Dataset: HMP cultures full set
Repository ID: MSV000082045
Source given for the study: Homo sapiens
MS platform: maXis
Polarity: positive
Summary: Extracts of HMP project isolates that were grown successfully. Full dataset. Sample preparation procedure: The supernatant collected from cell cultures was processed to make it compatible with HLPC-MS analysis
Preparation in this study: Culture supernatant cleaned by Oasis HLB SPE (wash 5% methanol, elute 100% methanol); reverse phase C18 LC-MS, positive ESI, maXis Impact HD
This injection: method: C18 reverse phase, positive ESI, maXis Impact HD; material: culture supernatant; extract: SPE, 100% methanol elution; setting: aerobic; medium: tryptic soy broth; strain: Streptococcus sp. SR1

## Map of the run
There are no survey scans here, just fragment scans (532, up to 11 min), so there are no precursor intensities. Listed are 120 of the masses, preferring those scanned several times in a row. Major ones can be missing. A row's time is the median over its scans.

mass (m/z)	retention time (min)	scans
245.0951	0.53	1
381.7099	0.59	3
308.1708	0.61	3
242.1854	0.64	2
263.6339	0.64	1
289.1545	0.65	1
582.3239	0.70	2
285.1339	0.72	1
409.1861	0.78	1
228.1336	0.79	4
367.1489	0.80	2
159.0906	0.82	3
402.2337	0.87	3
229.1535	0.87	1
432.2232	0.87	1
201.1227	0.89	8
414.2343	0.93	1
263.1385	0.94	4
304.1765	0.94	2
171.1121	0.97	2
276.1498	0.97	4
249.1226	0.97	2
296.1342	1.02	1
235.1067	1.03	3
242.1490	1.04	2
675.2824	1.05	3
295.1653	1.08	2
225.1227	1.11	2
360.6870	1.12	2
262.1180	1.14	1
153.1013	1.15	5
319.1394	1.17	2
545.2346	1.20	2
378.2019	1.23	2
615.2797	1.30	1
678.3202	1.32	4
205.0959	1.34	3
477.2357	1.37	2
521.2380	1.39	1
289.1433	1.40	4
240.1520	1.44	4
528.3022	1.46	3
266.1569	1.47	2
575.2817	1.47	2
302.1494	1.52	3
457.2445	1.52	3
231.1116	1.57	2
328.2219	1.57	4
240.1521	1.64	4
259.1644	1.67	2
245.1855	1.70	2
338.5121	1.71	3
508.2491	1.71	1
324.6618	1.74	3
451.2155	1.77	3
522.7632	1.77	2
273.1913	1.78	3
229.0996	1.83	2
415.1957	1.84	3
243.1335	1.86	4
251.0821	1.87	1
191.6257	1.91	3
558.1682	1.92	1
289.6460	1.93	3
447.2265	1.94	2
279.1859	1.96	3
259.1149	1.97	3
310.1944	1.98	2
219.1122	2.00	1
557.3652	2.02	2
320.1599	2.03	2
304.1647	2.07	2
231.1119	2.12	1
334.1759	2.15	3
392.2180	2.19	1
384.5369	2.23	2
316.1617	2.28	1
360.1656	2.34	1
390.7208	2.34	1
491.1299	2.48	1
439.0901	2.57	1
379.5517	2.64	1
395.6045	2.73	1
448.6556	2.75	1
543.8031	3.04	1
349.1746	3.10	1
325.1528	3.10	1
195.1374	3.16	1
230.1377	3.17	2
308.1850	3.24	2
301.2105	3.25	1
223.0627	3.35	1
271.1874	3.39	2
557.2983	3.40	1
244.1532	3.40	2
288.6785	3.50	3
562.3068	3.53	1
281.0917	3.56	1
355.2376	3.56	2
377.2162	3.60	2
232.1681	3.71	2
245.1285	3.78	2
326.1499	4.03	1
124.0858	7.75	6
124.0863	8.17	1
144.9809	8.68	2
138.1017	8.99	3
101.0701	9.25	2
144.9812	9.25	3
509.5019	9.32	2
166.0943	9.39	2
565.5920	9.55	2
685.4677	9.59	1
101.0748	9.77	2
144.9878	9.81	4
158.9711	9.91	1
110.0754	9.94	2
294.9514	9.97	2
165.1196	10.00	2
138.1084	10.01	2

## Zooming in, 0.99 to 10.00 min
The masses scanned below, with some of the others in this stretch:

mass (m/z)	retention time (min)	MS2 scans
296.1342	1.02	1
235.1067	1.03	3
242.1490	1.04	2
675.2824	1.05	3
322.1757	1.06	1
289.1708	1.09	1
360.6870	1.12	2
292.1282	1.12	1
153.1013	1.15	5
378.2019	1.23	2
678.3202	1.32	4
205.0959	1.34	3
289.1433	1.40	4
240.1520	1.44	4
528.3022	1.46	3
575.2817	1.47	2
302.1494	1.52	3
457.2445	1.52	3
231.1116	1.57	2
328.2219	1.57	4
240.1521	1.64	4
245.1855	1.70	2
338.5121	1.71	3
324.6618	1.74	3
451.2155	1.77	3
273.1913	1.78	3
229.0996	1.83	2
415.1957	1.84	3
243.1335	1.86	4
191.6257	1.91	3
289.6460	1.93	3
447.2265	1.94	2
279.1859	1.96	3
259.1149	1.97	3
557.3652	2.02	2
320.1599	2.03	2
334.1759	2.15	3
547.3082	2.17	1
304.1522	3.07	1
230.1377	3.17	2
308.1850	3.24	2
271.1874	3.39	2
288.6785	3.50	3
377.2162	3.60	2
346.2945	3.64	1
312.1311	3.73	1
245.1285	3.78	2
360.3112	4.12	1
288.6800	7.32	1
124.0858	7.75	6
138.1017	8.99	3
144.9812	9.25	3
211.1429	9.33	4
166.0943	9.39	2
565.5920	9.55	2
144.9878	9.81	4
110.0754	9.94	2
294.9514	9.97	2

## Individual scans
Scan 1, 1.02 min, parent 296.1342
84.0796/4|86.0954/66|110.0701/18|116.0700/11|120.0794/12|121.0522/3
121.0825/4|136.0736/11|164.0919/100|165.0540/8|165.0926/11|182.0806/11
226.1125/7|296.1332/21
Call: Ion C12H18N5O4+, likely [M+H]+ of C12H17N5O4; structure open. Likely class: Purine nucleosides.
Peak formulas, by exact mass:
  86.0954: C5H12N+
  110.0701: C5H8N3+ (C7H10N2O4 lost)
  116.0700: C5H10NO2+ (C7H8N4O2 lost)
  165.0540: C9H9O3+ (C3H9N5O lost)
  182.0806: C9H12NO3+ (C3H6N4O lost)
  296.1332: precursor
Chance of each structure for C12H17N5O4 [M+H]+:
  N6,N6-Dimethyladenosine, CN(C)c1ncnc2c1ncn2C1OC(CO)C(O)C1O (0.21)
  n6-ethyladenosine, CCNc1ncnc2c1ncn2C1OC(CO)C(O)C1O (0.04)
  none of these (0.75)

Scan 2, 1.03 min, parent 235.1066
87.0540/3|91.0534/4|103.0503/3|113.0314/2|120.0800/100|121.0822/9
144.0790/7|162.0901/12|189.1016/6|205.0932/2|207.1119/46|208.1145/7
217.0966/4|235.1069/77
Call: [M+H]+ of C12H14N2O3; a weak lead is CYCLO(-PHE-SER), O=C1NC(Cc2ccccc2)C(=O)NC1CO or something close to it. Likely class: Carboxylic acids and derivatives.
Peak formulas, by exact mass:
  91.0534: C7H7+ (C5H8N2O3 lost)
  162.0901: C10H12NO+ (C2H3NO2 lost)
  189.1016: C11H13N2O+ (CH2O2 lost)
  207.1119: C11H15N2O2+ (CO lost)
  235.1069: precursor

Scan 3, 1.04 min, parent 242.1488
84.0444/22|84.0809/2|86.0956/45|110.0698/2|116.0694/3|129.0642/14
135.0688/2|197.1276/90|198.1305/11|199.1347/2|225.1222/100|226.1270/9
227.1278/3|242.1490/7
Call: [M+H]+ of C11H19N3O3; a weak lead is CC(C)CC1NC(=O)C(CCC(N)=O)NC1=O or something close to it. Likely class: Carboxylic acids and derivatives.
Peak formulas, by exact mass:
  84.0444: C4H6NO+ (C7H14N2O2 lost)
  86.0956: C5H12N+ (C6H8N2O3 lost)
  197.1276: C10H17N2O2+ (CH3NO lost)
  225.1222: C11H17N2O3+ (NH3 lost)
  242.1490: precursor

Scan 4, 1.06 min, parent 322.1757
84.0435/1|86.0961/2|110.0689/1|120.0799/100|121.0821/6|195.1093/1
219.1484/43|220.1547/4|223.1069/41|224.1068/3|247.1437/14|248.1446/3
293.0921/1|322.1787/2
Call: Likely Val-Phe-Gly, CC(C)C(N)C(=O)NC(Cc1ccccc1)C(=O)NCC(=O)O or a close isomer (C16H23N3O4, [M+H]+). Likely class: Polypeptides.
Peak formulas, by exact mass:
  219.1484: C13H19N2O+ (C3H5NO3 lost)
  223.1069: C11H15N2O3+ (C5H9NO lost)
  247.1437: C14H19N2O2+ (C2H5NO2 lost)
  322.1787: precursor

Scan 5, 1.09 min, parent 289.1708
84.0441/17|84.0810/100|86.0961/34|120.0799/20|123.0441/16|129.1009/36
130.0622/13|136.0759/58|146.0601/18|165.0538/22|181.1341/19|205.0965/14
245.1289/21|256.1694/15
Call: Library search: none. No formula scored well. By mass alone: 86.0961 C5H12N+, 84.0810 C5H10N+, 84.0441 C4H6NO+.

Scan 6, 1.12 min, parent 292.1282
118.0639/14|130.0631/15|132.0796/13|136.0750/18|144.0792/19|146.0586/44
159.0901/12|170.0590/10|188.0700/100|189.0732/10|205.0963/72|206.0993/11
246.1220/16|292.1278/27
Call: Likely NC(CO)C(=O)NC(Cc1c[nH]c2ccccc12)C(=O)O or a close isomer (C14H17N3O4, [M+H]+). Likely class: Carboxylic acids and derivatives.
Peak formulas, by exact mass:
  118.0639: C8H8N+ (C6H10N2O4 lost)
  132.0796: C9H10N+ (C5H8N2O4 lost)
  136.0750: C8H10NO+ (C6H8N2O3 lost)
  144.0792: C10H10N+ (C4H8N2O4 lost)
  146.0586: C9H8NO+ (C5H10N2O3 lost)
  159.0901: C10H11N2+ (C4H7NO4 lost)
  170.0590: C11H8NO+ (C3H10N2O3 lost)
  188.0700: C11H10NO2+ (C3H8N2O2 lost)
  205.0963: C11H13N2O2+ (C3H5NO2 lost)
  246.1220: C13H16N3O2+ (CH2O2 lost)
  292.1278: precursor

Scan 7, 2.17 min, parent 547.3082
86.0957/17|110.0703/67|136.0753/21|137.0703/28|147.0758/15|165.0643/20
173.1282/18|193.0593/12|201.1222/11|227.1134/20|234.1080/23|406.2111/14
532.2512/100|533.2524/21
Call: Ion C23H43N6O9+, likely [M+H]+ of C23H42N6O9; structure open.
Peak formulas, by exact mass:
  86.0957: C5H12N+
  110.0703: C5H8N3+
  136.0753: C8H10NO+
  137.0703: C7H9N2O+
  147.0758: C5H11N2O3+
  173.1282: C8H17N2O2+
  193.0593: C9H9N2O3+
  201.1222: C9H17N2O3+
  234.1080: C8H16N3O5+
  406.2111: C21H30N2O6+•

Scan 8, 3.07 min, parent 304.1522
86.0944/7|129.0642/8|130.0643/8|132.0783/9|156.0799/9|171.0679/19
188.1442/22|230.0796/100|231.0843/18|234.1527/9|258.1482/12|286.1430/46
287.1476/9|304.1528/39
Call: Ion C17H22NO4+, likely [M+H]+ of C17H21NO4; structure open.
Peak formulas, by exact mass:
  130.0643: C9H8N+ (C8H14O4 lost)
  156.0799: C11H10N+ (C6H12O4 lost)
  171.0679: C11H9NO+•
  188.1442: C13H18N+ (C4H4O4 lost)
  230.0796: C13H12NO3+ (C4H10O lost)
  258.1482: C16H20NO2+ (CH2O2 lost)
  286.1430: C17H20NO3+ (H2O lost)
  304.1528: precursor

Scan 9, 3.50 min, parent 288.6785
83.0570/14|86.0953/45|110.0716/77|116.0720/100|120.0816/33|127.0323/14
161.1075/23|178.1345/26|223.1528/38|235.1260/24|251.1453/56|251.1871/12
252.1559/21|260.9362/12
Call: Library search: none. No formula scored well. By mass alone: 86.0953 C5H12N+.

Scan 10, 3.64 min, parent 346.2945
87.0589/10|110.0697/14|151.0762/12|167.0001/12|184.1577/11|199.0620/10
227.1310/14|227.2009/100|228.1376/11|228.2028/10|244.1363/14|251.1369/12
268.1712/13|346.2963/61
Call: Best ion formula, uncertain: C19H40NO4+.

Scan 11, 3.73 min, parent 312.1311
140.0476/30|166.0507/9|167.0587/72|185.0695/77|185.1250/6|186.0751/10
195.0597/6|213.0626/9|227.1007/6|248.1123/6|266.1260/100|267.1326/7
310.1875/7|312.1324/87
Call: Tentatively CC(C)C(NC(=O)c1cc2c(cn1)[nH]c1ccccc12)C(=O)O (C17H17N3O3, [M+H]+).
Peak formulas, by exact mass:
  140.0476: C7H8O3+•
  167.0587: C11H7N2+ (C6H11NO3 lost)
  185.0695: C11H9N2O+ (C6H9NO2 lost)
  266.1260: C16H16N3O+ (CH2O2 lost)
  312.1324: precursor
Chance of each structure for C17H17N3O3 [M+H]+:
  CC(C)C(NC(=O)c1cc2c(cn1)[nH]c1ccccc12)C(=O)O (0.53)
  CC(C)C(NC(=O)c1nccc2c1[nH]c1ccccc12)C(=O)O (in silico) (0.05)
  none of these (0.42)

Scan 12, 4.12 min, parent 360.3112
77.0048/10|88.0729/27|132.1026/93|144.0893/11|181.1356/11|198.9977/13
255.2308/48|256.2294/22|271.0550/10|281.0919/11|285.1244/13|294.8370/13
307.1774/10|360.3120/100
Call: Best ion formula, uncertain: C20H42NO4+.

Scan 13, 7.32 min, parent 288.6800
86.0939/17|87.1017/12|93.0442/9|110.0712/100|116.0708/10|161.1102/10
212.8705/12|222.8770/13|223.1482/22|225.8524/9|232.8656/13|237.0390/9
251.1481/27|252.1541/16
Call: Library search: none. No formula scored well.

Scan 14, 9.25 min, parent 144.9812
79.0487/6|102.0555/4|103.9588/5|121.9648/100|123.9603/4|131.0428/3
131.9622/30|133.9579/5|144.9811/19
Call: Likely inorganic or metal-containing ion.

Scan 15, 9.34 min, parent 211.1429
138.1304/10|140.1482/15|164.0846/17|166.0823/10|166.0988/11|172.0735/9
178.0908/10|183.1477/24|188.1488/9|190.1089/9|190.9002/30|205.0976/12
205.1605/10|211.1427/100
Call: The ion is C11H19N2O2+. This scan alone may not settle the call.

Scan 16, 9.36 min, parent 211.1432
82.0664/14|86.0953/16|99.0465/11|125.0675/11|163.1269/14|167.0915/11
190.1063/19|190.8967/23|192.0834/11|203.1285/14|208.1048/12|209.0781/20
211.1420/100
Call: Best ion formula, uncertain: C11H19N2O2+. This scan alone may not settle the call.

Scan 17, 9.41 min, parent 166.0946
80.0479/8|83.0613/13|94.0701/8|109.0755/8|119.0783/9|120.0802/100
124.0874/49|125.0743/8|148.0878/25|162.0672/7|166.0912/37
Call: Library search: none. No formula scored well. By mass alone: 83.0613 C4H7N2+.

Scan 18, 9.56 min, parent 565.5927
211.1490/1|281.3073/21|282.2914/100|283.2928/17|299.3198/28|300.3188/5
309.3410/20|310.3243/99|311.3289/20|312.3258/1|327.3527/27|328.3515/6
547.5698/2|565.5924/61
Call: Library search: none. Ranked ion formulas (unconfirmed): C38H77O2+, score 0.62. Top candidate: [M+H]+ of C38H76O2.

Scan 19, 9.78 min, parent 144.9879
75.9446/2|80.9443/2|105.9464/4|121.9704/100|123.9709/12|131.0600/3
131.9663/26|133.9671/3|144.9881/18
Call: Likely inorganic or metal-containing ion.

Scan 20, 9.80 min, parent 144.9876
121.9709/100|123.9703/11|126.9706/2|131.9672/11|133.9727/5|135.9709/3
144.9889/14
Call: Likely inorganic or metal-containing ion. This scan alone may not settle the call.

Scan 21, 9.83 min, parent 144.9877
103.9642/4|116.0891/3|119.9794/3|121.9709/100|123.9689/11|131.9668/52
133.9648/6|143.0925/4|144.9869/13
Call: Likely inorganic or metal-containing ion.

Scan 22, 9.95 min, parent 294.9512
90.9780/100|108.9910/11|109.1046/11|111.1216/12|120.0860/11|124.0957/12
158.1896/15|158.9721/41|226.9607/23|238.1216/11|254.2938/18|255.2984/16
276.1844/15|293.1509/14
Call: Likely inorganic or metal-containing ion. This scan alone may not settle the call.

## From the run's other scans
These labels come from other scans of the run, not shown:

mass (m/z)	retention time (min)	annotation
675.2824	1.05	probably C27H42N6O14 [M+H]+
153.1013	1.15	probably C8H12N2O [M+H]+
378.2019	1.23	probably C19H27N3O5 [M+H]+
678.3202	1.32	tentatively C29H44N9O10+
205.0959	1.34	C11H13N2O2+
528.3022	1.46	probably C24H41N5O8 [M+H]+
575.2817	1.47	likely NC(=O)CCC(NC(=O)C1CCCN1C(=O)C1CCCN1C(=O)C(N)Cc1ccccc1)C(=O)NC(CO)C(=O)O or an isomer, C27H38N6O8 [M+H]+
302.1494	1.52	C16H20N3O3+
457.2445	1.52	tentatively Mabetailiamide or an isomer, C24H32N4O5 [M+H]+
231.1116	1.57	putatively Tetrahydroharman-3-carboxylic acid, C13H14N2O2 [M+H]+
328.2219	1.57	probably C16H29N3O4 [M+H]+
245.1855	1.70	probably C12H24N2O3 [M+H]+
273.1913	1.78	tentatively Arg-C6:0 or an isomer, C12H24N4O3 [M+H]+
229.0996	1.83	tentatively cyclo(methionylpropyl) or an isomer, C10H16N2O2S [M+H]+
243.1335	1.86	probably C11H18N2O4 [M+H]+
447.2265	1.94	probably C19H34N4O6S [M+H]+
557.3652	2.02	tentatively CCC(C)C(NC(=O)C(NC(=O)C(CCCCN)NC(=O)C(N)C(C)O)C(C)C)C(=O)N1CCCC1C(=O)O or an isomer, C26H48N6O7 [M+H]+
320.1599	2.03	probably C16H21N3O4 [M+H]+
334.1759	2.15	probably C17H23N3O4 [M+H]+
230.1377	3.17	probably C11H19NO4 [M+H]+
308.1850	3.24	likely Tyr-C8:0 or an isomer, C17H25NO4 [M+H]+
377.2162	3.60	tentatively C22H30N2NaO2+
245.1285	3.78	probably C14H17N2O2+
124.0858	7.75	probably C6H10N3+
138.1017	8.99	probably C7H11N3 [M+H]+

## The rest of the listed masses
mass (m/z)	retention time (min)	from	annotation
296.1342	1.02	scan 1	probably C12H17N5O4 [M+H]+
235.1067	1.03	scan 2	tentatively CYCLO(-PHE-SER) or an isomer, C12H14N2O3 [M+H]+
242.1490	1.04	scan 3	tentatively CC(C)CC1NC(=O)C(CCC(N)=O)NC1=O or an isomer, C11H19N3O3 [M+H]+
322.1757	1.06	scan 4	likely Val-Phe-Gly or an isomer, C16H23N3O4 [M+H]+
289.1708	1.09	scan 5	unassigned
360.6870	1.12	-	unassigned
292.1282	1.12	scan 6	likely NC(CO)C(=O)NC(Cc1c[nH]c2ccccc12)C(=O)O or an isomer, C14H17N3O4 [M+H]+
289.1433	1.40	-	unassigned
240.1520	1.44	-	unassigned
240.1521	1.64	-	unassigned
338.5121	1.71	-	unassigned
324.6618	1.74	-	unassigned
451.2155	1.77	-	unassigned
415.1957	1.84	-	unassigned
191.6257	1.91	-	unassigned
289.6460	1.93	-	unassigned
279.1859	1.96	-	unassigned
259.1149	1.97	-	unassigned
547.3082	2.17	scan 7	probably C23H42N6O9 [M+H]+
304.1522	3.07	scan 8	probably C17H21NO4 [M+H]+
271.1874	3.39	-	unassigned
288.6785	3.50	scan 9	unassigned
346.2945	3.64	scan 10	tentatively C19H40NO4+
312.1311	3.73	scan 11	tentatively CC(C)C(NC(=O)c1cc2c(cn1)[nH]c1ccccc12)C(=O)O, C17H17N3O3 [M+H]+
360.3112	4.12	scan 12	tentatively C20H42NO4+
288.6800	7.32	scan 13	unassigned
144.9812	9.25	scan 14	probably an inorganic or metal-containing ion
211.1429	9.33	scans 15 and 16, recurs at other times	probably C11H19N2O2+ (perhaps background, or a peak's tail)
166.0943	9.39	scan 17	unassigned
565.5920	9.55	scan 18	unassigned
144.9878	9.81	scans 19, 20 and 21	probably an inorganic or metal-containing ion
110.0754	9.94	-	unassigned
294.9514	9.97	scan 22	probably an inorganic or metal-containing ion